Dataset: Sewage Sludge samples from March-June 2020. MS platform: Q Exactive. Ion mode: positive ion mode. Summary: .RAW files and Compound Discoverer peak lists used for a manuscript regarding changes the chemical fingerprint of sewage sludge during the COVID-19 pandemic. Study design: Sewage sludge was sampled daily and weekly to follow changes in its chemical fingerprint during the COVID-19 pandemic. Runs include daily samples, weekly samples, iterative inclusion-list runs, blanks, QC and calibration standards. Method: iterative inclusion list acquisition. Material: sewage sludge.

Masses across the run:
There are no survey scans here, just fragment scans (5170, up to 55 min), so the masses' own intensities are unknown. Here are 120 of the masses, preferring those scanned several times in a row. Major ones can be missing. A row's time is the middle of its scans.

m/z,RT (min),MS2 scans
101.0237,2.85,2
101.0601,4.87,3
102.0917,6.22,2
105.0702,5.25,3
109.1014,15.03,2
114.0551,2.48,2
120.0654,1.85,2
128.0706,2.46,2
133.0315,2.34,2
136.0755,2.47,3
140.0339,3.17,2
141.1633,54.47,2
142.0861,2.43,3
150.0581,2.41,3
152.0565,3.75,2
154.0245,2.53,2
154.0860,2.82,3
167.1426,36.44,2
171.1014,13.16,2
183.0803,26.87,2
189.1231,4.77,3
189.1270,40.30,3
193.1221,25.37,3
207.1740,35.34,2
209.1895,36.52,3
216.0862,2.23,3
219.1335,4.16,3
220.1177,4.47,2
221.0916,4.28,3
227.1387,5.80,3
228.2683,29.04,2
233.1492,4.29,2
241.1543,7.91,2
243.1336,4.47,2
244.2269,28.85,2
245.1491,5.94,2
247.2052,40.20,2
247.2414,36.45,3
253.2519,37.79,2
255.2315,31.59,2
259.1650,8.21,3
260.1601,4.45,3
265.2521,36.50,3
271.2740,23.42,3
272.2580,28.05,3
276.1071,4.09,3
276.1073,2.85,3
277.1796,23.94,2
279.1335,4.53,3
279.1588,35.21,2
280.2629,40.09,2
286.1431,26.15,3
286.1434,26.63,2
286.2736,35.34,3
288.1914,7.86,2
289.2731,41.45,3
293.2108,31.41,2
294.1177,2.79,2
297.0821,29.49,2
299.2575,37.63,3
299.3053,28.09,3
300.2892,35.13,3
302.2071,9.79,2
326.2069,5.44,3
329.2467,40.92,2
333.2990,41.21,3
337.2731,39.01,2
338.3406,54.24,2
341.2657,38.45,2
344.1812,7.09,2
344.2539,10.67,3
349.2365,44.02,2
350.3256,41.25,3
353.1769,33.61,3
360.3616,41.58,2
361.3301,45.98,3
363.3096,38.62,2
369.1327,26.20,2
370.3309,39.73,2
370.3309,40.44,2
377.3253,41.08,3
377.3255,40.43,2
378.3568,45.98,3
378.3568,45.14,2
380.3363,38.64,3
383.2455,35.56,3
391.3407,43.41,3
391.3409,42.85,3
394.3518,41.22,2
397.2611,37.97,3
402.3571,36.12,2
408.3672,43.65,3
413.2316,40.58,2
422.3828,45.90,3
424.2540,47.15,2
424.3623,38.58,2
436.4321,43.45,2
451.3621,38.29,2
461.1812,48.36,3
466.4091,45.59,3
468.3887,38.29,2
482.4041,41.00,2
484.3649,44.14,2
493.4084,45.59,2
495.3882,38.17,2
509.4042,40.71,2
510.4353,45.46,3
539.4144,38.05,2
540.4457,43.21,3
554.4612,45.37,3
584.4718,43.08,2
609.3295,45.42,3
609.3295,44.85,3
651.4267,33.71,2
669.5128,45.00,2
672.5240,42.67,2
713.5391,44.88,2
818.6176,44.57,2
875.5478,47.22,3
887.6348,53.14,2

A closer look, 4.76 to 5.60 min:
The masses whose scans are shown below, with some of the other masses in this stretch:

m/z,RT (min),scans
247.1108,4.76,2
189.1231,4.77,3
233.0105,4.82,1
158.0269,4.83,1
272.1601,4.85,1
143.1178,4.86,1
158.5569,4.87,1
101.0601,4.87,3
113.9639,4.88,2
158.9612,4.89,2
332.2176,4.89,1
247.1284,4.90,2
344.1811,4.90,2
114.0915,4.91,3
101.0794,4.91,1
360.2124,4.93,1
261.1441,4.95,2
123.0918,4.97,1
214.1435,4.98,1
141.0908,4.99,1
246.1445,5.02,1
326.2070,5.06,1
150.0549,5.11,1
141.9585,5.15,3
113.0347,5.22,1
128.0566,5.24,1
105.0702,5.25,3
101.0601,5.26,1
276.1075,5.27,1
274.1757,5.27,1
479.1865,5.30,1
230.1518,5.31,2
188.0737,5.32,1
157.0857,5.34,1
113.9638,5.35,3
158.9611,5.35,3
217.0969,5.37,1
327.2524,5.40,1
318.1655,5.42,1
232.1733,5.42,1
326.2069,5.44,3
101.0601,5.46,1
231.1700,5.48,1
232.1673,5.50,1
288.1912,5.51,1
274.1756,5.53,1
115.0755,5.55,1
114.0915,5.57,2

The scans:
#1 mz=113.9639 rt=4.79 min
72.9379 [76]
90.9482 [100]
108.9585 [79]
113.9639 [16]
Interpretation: Reads as iron adduct ion (FeC2H4NO+). (p = 0.97)

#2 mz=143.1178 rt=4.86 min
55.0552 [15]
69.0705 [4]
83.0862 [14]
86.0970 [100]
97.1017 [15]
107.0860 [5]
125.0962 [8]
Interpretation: Likely formula C7H14N2O ([M+H]+, ion C7H15N2O+). (p = 0.85).
Fragment ions: 86.0970 C5H12N+ loss of C2H3NO; 83.0862 C6H11+ loss of CH4N2O; 55.0552 C4H7+ loss of C3H8N2O

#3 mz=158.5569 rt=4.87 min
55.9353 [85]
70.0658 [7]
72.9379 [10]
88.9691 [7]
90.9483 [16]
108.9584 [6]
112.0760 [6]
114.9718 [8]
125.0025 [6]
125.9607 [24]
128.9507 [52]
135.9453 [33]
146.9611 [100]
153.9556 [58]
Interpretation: Likely inorganic or metal-containing ion. (p = 0.80)

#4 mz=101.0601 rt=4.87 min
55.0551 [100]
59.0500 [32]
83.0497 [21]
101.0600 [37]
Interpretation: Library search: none. No confident formula. Mass differences fit H2O to 83.0497, C2H2O to 59.0500, CH2O2 to 55.0551. Fragments with one fitting formula: 83.0497 C5H7O+.

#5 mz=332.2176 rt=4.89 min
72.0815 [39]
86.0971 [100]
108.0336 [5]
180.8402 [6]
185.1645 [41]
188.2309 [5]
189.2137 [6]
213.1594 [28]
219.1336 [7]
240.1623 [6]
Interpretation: Likely formula C15H29N3O5 ([M+H]+, ion C15H30N3O5+). (p = 0.96).
Fragment ions: 219.1336 C9H19N2O4+ loss of C6H11NO; 213.1594 C11H21N2O2+ loss of C4H9NO3; 185.1645 C10H21N2O+ loss of C5H9NO4; 86.0971 C5H12N+; 72.0815 C4H10N+
Ranked candidates for C15H29N3O5 [M+H]+: 0.09 Leu-Val-Thr, CC(C)CC(N)C(=O)NC(C(=O)NC(C(=O)O)C(C)O)C(C)C; 0.03 Ile-Val-Thr, CCC(C)C(N)C(=O)NC(C(=O)NC(C(=O)O)C(C)O)C(C)C; 0.88 none of these

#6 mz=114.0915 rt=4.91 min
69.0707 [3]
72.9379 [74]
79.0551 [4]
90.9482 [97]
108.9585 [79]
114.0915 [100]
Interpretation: Best ion formula, uncertain: C6H12NO+. Some main peaks are unassigned, so the spectrum may be mixed.

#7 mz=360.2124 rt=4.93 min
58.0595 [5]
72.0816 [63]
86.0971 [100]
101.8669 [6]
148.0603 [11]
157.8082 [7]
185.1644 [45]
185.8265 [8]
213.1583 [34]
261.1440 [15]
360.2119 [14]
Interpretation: Likely formula C16H29N3O6 ([M+H]+, ion C16H30N3O6+). (p = 0.96). Class: Polypeptides.
Fragment ions: 360.2119 C16H30N3O6+ (precursor); 185.1644 C10H21N2O+ loss of C6H9NO5; 148.0603 C5H10NO4+; 86.0971 C5H12N+; 72.0816 C4H10N+
Ranked candidates for C16H29N3O6 [M+H]+: 0.48 Ile-Val-Glu, CCC(C)C(N)C(=O)NC(C(=O)NC(CCC(=O)O)C(=O)O)C(C)C; 0.06 Leu-Val-Glu, CC(C)CC(N)C(=O)NC(C(=O)NC(CCC(=O)O)C(=O)O)C(C)C; 0.04 Val-Ile-Glu, CCC(C)C(NC(=O)C(N)C(C)C)C(=O)NC(CCC(=O)O)C(=O)O; 0.42 none of these

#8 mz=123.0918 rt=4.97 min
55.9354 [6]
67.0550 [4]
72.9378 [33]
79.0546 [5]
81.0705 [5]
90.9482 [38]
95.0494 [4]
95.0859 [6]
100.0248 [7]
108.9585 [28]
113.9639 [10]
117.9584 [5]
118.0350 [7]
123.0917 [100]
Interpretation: Best ion formula, uncertain: C7H11N2+. The call may need more than this one scan.

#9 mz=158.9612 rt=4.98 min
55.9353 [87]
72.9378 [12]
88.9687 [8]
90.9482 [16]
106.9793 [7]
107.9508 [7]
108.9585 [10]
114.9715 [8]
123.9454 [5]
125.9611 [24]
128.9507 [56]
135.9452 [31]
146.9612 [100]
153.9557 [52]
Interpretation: Likely inorganic or metal-containing ion. (p = 0.80)

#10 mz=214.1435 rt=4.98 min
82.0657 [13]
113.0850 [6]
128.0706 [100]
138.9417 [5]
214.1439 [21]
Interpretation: Likely formula C11H19NO3 ([M+H]+, ion C11H20NO3+). (p = 0.84).
Fragment ions: 214.1439 C11H20NO3+ (precursor); 128.0706 C6H10NO2+ loss of C5H10O; 82.0657 C5H8N+ loss of C6H12O3

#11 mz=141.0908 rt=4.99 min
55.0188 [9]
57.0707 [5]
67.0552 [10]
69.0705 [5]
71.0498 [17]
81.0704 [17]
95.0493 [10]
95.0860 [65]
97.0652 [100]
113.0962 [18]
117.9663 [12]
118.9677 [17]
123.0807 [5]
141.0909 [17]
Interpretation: The ion is C8H13O2+. (p = 0.99).
Fragment ions: 141.0909 C8H13O2+ (precursor); 123.0807 C8H11O+ loss of H2O; 113.0962 C7H13O+ loss of CO; 97.0652 C6H9O+ loss of C2H4O; 95.0860 C7H11+ loss of CH2O2; 95.0493 C6H7O+ loss of C2H6O; 81.0704 C6H9+ loss of C2H4O2; 71.0498 C4H7O+ loss of C4H6O; 69.0705 C5H9+ loss of C3H4O2; 67.0552 C5H7+ loss of C3H6O2; 57.0707 C4H9+ loss of C4H4O2; 55.0188 C3H3O+ loss of C5H10O

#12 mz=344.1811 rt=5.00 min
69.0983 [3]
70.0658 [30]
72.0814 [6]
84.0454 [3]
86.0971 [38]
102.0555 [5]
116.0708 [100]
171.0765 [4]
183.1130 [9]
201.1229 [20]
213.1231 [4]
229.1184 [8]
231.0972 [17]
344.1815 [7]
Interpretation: Likely formula C15H25N3O6 ([M+H]+, ion C15H26N3O6+). (p = 0.96). Class: Polypeptides.
Fragment ions: 344.1815 C15H26N3O6+ (precursor); 231.0972 C9H15N2O5+ loss of C6H11NO; 229.1184 C10H17N2O4+ loss of C5H9NO2; 213.1231 C10H17N2O3+ loss of C5H9NO3; 201.1229 C9H17N2O3+ loss of C6H9NO3; 183.1130 C9H15N2O2+ loss of C6H11NO4; 171.0765 C7H11N2O3+ loss of C8H15NO3; 116.0708 C5H10NO2+; 102.0555 C4H8NO2+; 86.0971 C5H12N+; 72.0814 C4H10N+; 70.0658 C4H8N+
Ranked candidates for C15H25N3O6 [M+H]+: 0.18 Ile-Asp-Pro, CCC(C)C(N)C(=O)NC(CC(=O)O)C(=O)N1CCCC1C(=O)O; 0.17 Leu-Asp-Pro, CC(C)CC(N)C(=O)NC(CC(=O)O)C(=O)N1CCCC1C(=O)O; 0.65 none of these

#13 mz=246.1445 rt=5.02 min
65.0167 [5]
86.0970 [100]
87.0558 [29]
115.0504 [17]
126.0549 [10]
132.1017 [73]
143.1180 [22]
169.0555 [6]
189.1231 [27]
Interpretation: Tentatively Gly-Gly-Leu, CC(C)CC(NC(=O)CNC(=O)CN)C(=O)O or a related isomer (C10H19N3O4, [M+H]+). (p = 0.62). Class: Carboxylic acids and derivatives.
Fragment ions: 189.1231 C8H17N2O3+ loss of C2H3NO; 143.1180 C7H15N2O+ loss of C3H5NO3; 132.1017 C6H14NO2+ loss of C4H6N2O2; 126.0549 C6H8NO2+ loss of C4H12N2O2; 115.0504 C4H7N2O2+ loss of C6H13NO2; 87.0558 C3H7N2O+ loss of C7H13NO3; 86.0970 C5H12N+ loss of C5H8N2O4

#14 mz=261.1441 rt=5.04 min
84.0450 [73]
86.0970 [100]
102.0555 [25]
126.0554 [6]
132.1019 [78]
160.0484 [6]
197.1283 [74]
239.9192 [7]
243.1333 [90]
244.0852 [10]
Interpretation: Likely formula C11H20N2O5 ([M+H]+, ion C11H21N2O5+). (p = 0.96). Class: Carboxylic acids and derivatives.
Fragment ions: 197.1283 C10H17N2O2+ loss of CH2O2 + H2O; 132.1019 C6H14NO2+ loss of C5H7NO3; 126.0554 C6H8NO2+ loss of C5H13NO3; 102.0555 C4H8NO2+ loss of C7H13NO3; 86.0970 C5H12N+ loss of C6H9NO5; 84.0450 C4H6NO+ loss of C7H15NO4
Ranked candidates for C11H20N2O5 [M+H]+: 0.43 glutamylisoleucine, CCC(C)C(NC(=O)C(N)CCC(=O)O)C(=O)O; 0.03 Glu-Leu, CC(C)CC(NC(=O)C(N)CCC(=O)O)C(=O)O; 0.03 gamma-Glu-Ile, CCC(C)C(NC(=O)CCC(N)C(=O)O)C(=O)O; 0.51 none of these

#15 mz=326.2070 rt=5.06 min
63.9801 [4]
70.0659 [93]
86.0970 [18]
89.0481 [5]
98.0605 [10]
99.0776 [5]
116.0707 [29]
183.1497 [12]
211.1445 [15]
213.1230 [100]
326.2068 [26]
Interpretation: Tentatively Ile-Pro-Pro, CCC(C)C(N)C(=O)N1CCCC1C(=O)N1CCCC1C(=O)O or a related isomer (C16H27N3O4, [M+H]+). (p = 0.56). Class: Polypeptides.
Fragment ions: 326.2068 C16H28N3O4+ (precursor); 213.1230 C10H17N2O3+ loss of C6H11NO; 211.1445 C11H19N2O2+ loss of C5H9NO2; 183.1497 C10H19N2O+ loss of C6H9NO3; 116.0707 C5H10NO2+; 98.0605 C5H8NO+; 86.0970 C5H12N+; 70.0659 C4H8N+

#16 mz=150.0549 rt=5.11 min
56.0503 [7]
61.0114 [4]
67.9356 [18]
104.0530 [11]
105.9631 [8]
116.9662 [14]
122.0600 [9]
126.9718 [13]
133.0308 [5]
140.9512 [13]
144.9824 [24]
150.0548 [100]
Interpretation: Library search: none. No confident formula. Mass differences fit CO to 122.0600. Fragments with one fitting formula: 122.0600 C7H8NO+.

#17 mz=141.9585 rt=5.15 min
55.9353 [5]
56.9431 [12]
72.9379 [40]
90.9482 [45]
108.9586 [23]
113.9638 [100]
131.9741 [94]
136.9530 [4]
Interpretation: Likely inorganic or metal-containing ion. (p = 0.80)

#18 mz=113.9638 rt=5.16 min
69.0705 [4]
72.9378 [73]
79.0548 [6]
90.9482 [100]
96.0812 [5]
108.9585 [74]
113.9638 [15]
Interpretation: Reads as iron adduct ion (FeC2H4NO+). (p = 0.97)

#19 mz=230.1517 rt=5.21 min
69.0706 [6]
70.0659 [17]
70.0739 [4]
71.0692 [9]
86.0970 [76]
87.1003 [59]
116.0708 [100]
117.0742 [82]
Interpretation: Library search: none. No confident formula. Fragments with one fitting formula: 116.0708 C5H10NO2+, 86.0970 C5H12N+. Possible markers: 86.0970 (leucine or isoleucine immonium).

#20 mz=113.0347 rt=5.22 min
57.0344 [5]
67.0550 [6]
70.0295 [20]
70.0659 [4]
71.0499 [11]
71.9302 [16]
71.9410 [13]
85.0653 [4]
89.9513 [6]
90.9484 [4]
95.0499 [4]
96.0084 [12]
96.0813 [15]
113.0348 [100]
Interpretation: [M+H]+ of C4H4N2O2, probably Uracil, O=c1cc[nH]c(=O)[nH]1.

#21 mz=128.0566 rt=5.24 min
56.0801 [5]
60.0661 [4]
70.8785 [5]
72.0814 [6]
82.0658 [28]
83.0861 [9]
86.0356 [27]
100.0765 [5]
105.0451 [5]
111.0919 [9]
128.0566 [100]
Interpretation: The ion is C3H6N5O+.

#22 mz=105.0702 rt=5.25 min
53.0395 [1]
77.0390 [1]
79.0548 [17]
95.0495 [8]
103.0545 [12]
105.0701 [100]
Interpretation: The ion is C8H9+.

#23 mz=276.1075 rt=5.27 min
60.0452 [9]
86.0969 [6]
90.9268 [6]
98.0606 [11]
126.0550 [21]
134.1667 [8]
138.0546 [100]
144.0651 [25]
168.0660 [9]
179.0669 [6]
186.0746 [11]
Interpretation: [M+H-H2O]+ of C11H19NO8; probably N-Acetylmuramic Acid, CC(=O)NC1C(O)OC(CO)C(O)C1OC(C)C(=O)O or a near isomer. (p = 0.79). Class: Organooxygen compounds.
Fragment ions: 168.0660 C8H10NO3+ loss of C3H8O4; 144.0651 C6H10NO3+ loss of C5H8O4; 138.0546 C7H8NO2+ loss of C4H10O5; 126.0550 C6H8NO2+ loss of C5H10O5; 98.0606 C5H8NO+ loss of C6H10O6; 86.0969 C5H12N+ loss of C6H6O7; 60.0452 C2H6NO+
Ranked candidates: 0.38 N-Acetylmuramic Acid, CC(=O)NC1C(O)OC(CO)C(O)C1OC(C)C(=O)O as [M+H-H2O]+; 0.13 CC(O)=NC1C2OCC(O2)C(O)C1OC(C)C(=O)O as [M+H]+; 0.49 none of these

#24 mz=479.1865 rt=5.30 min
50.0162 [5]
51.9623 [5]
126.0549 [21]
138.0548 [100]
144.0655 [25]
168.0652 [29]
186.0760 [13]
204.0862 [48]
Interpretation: [M+H-H2O]+ of C19H32N2O13; probably (NAG)(NAM)-None, CC(=O)NC1C(OC2C(CO)OC(O)C(NC(C)=O)C2OC(C)C(=O)O)OC(CO)C(O)C1O or a near isomer. (p = 0.82). Class: Organooxygen compounds.
Fragment ions: 204.0862 C8H14NO5+; 186.0760 C8H12NO4+; 168.0652 C8H10NO3+; 144.0655 C6H10NO3+; 138.0548 C7H8NO2+; 126.0549 C6H8NO2+
Ranked candidates: 0.48 (NAG)(NAM)-None, CC(=O)NC1C(OC2C(CO)OC(O)C(NC(C)=O)C2OC(C)C(=O)O)OC(CO)C(O)C1O as [M+H-H2O]+; 0.07 (NAG)(anNAM)-None, CC(=O)NC1C(OC2C3COC(O3)C(NC(C)=O)C2OC(C)C(=O)O)OC(CO)C(O)C1O as [M+H]+; 0.07 beta-MurNAc-(1->4)-GlcpNAc, CC(=O)NC1C(O)OC(CO)C(OC2OC(CO)C(O)C(OC(C)C(=O)O)C2NC(C)=O)C1O as [M+H-H2O]+; 0.03 CC(=O)NC1C(OC(=O)C(C)OC2C(O)C(CO)OC(O)C2NC(C)=O)OC(CO)C(O)C1O as [M+H-H2O]+; 0.35 none of these

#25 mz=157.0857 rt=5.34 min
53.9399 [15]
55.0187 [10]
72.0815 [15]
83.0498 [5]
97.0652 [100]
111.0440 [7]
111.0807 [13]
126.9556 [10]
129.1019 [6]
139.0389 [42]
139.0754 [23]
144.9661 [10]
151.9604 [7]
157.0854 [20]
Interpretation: The ion is C8H13O3+. (p = 0.99).
Fragment ions: 157.0854 C8H13O3+ (precursor); 139.0754 C8H11O2+ loss of H2O; 111.0807 C7H11O+ loss of CH2O2; 111.0440 C6H7O2+ loss of C2H6O; 97.0652 C6H9O+ loss of C2H4O2; 83.0498 C5H7O+ loss of C3H6O2; 55.0187 C3H3O+ loss of C5H10O2
Ranked candidates for C8H12O3 [M+H]+: 0.05 acetyl (E)-hex-3-enoate, CCC=CCC(=O)OC(C)=O; 0.04 [(E)-4-hydroxybut-2-enyl] cyclopropanecarboxylate, O=C(OCC=CCO)C1CC1; 0.04 CC=CC(=O)OCC=CCO (in silico); 0.87 none of these

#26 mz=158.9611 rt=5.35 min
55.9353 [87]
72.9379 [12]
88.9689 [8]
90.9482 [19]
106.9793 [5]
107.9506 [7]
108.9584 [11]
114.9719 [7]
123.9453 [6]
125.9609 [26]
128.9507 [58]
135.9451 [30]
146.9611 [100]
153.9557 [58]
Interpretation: Likely inorganic or metal-containing ion. (p = 0.80)

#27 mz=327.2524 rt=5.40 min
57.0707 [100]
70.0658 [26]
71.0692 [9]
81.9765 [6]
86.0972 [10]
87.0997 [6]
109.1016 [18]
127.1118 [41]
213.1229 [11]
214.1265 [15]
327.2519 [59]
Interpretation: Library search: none. No confident formula. Fragments with one fitting formula: 127.1118 C8H15O+, 109.1016 C8H13+, 86.0972 C5H12N+, 70.0658 C4H8N+. Possible markers: 70.0658 (proline immonium).

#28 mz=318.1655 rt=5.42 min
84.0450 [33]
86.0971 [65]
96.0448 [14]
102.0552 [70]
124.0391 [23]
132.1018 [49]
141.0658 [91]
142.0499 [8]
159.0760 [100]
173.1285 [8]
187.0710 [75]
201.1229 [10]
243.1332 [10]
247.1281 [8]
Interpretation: Tentatively Gly-Glu-Leu, CC(C)CC(NC(=O)C(CCC(=O)O)NC(=O)CN)C(=O)O or a related isomer (C13H23N3O6, [M+H]+). (p = 0.51). Class: Carboxylic acids and derivatives.
Fragment ions: 201.1229 C9H17N2O3+ loss of C4H7NO3; 187.0710 C7H11N2O4+ loss of C6H13NO2; 173.1285 C8H17N2O2+ loss of C5H7NO4; 159.0760 C6H11N2O3+ loss of C7H13NO3; 142.0499 C6H8NO3+ loss of C7H16N2O3; 141.0658 C6H9N2O2+ loss of C7H15NO4; 132.1018 C6H14NO2+ loss of C7H10N2O4; 124.0391 C6H6NO2+ loss of C7H18N2O4; 102.0552 C4H8NO2+; 96.0448 C5H6NO+; 86.0971 C5H12N+; 84.0450 C4H6NO+
Ranked candidates for C13H23N3O6 [M+H]+: 0.33 Gly-Glu-Leu, CC(C)CC(NC(=O)C(CCC(=O)O)NC(=O)CN)C(=O)O; 0.09 Gly-Glu-Ile, CCC(C)C(NC(=O)C(CCC(=O)O)NC(=O)CN)C(=O)O; 0.58 none of these

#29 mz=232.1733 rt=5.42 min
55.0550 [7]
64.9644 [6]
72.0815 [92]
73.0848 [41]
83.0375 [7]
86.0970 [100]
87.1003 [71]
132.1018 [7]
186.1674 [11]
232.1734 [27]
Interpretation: Tentatively ValylIsoleucine, CCC(C)C(NC(=O)C(N)C(C)C)C(=O)O or a related isomer (C11H22N2O3, [M+H]+). (p = 0.51) Class: Carboxylic acids and derivatives. The selected precursor is its M+1 isotope peak.

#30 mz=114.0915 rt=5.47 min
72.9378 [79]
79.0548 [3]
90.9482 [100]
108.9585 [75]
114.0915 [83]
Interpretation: Best ion formula, uncertain: C6H12NO+. Some main peaks are unassigned, so the spectrum may be mixed.

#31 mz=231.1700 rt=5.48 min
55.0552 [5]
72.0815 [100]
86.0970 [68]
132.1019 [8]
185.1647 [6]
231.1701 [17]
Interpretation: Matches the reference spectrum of ValylIsoleucine. Formula C11H22N2O3, ion [M+H]+, structure CCC(C)C(NC(=O)C(N)C(C)C)C(=O)O. A positional isomer or stereoisomer could give the same spectrum. Belongs to Organic acids and derivatives > Carboxylic acids and derivatives.
Fragment ions: 231.1701 C11H23N2O3+ (precursor); 185.1647 C10H21N2O+ loss of CH2O2; 132.1019 C6H14NO2+ loss of C5H9NO; 86.0970 C5H12N+ loss of C6H11NO3; 72.0815 C4H10N+ loss of C7H13NO3; 55.0552 C4H7+ loss of C7H16N2O3

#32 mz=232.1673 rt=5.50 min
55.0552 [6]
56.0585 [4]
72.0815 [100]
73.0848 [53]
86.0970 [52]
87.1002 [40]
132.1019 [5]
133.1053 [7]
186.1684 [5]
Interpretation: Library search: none. No confident formula. Fragments with one fitting formula: 86.0970 C5H12N+, 72.0815 C4H10N+. Possible markers: 86.0970 (leucine or isoleucine immonium).

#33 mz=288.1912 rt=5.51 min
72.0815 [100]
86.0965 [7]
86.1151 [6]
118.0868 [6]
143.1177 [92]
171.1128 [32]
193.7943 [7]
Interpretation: [M+H]+ of C13H25N3O4; probably Ala-Val-Val, CC(N)C(=O)NC(C(=O)NC(C(=O)O)C(C)C)C(C)C or a near isomer. (p = 0.71). Class: Polypeptides.
Fragment ions: 171.1128 C8H15N2O2+ loss of C5H11NO2; 143.1177 C7H15N2O+ loss of C6H11NO3; 118.0868 C5H12NO2+ loss of C8H14N2O2; 86.0965 C5H12N+; 72.0815 C4H10N+

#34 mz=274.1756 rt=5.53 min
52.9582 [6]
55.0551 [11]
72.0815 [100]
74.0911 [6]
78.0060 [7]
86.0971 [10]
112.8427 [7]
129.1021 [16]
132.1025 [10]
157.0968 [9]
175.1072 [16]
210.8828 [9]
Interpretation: Likely formula C12H23N3O4 ([M+H]+, ion C12H24N3O4+). (p = 0.96).
Fragment ions: 175.1072 C7H15N2O3+ loss of C5H9NO; 157.0968 C7H13N2O2+ loss of C5H11NO2; 132.1025 C6H14NO2+ loss of C6H10N2O2; 129.1021 C6H13N2O+ loss of C6H11NO3; 86.0971 C5H12N+ loss of C7H12N2O4; 72.0815 C4H10N+; 55.0551 C4H7+
Ranked candidates for C12H23N3O4 [M+H]+: 0.50 Val-Gly-Val, CC(C)C(N)C(=O)NCC(=O)NC(C(=O)O)C(C)C; 0.50 none of these

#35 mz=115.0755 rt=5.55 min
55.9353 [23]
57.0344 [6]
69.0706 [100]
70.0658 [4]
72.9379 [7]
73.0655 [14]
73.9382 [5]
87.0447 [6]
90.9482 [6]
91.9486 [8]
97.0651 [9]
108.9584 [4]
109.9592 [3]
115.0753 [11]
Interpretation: Likely formula C6H10O2 ([M+H]+, ion C6H11O2+). (p = 0.98). Class: Lactones.
Fragment ions: 115.0753 C6H11O2+ (precursor); 97.0651 C6H9O+ loss of H2O; 87.0447 C4H7O2+ loss of C2H4; 73.0655 C4H9O+ loss of C2H2O; 69.0706 C5H9+ loss of CH2O2; 57.0344 C3H5O+ loss of C3H6O
Ranked candidates for C6H10O2 [M+H]+: 0.26 Caprolactone, O=C1CCCCCO1; 0.74 none of these

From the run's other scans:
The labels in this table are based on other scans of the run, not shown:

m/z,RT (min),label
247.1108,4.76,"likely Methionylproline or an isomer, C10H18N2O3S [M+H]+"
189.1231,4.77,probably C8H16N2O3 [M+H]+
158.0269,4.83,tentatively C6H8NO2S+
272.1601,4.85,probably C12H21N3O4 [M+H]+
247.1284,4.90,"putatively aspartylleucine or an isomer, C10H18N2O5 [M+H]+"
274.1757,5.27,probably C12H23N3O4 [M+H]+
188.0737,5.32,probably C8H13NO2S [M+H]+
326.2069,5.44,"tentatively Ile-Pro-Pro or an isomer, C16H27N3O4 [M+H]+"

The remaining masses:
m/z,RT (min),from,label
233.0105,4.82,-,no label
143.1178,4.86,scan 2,probably C7H14N2O [M+H]+
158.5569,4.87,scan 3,probably an inorganic or metal-containing ion
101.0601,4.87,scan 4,no label
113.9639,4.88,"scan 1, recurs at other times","probably an iron adduct ion (perhaps background, or a peak's tail)"
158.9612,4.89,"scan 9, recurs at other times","probably an inorganic or metal-containing ion (perhaps background, or a peak's tail)"
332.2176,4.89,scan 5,probably C15H29N3O5 [M+H]+
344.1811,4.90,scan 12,probably C15H25N3O6 [M+H]+
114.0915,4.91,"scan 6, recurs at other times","tentatively C6H12NO+ (the spectrum may be mixed) (perhaps background, or a peak's tail)"
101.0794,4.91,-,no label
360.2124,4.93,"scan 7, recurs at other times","probably C16H29N3O6 [M+H]+ (perhaps background, or a peak's tail)"
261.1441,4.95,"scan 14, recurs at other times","probably C11H20N2O5 [M+H]+ (perhaps background, or a peak's tail)"
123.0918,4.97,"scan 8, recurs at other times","tentatively C7H11N2+ (perhaps background, or a peak's tail)"
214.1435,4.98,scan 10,probably C11H19NO3 [M+H]+
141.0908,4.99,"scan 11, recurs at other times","C8H13O2+ (perhaps background, or a peak's tail)"
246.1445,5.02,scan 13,"tentatively Gly-Gly-Leu or an isomer, C10H19N3O4 [M+H]+"
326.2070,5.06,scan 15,"tentatively Ile-Pro-Pro or an isomer, C16H27N3O4 [M+H]+"
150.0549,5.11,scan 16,no label
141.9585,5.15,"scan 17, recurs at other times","probably an inorganic or metal-containing ion (perhaps background, or a peak's tail)"
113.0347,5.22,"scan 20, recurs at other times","likely Uracil, C4H4N2O2 [M+H]+ (perhaps background, or a peak's tail)"
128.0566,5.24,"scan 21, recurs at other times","probably C3H6N5O+ (perhaps background, or a peak's tail)"
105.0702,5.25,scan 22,probably C8H9+
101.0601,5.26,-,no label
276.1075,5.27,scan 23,"likely N-Acetylmuramic Acid or an isomer, C11H19NO8 [M+H-H2O]+"
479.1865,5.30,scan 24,"likely (NAG)(NAM)-None or an isomer, C19H32N2O13 [M+H-H2O]+"
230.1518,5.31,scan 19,no label
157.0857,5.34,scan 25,C8H13O3+
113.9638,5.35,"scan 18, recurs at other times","probably an iron adduct ion (perhaps background, or a peak's tail)"
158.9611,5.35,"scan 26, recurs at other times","probably an inorganic or metal-containing ion (perhaps background, or a peak's tail)"
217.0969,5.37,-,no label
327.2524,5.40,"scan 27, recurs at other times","no label (perhaps background, or a peak's tail)"
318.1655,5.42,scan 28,"tentatively Gly-Glu-Leu or an isomer, C13H23N3O6 [M+H]+"
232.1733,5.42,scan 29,perhaps an isotope peak of C11H23N2O3+
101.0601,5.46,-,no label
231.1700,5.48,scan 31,"putatively ValylIsoleucine or an isomer, C11H22N2O3 [M+H]+"
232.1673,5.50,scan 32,no label
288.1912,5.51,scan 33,"likely Ala-Val-Val or an isomer, C13H25N3O4 [M+H]+"
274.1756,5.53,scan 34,probably C12H23N3O4 [M+H]+
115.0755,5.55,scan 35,probably C6H10O2 [M+H]+
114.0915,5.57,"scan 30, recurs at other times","tentatively C6H12NO+ (the spectrum may be mixed) (perhaps background, or a peak's tail)"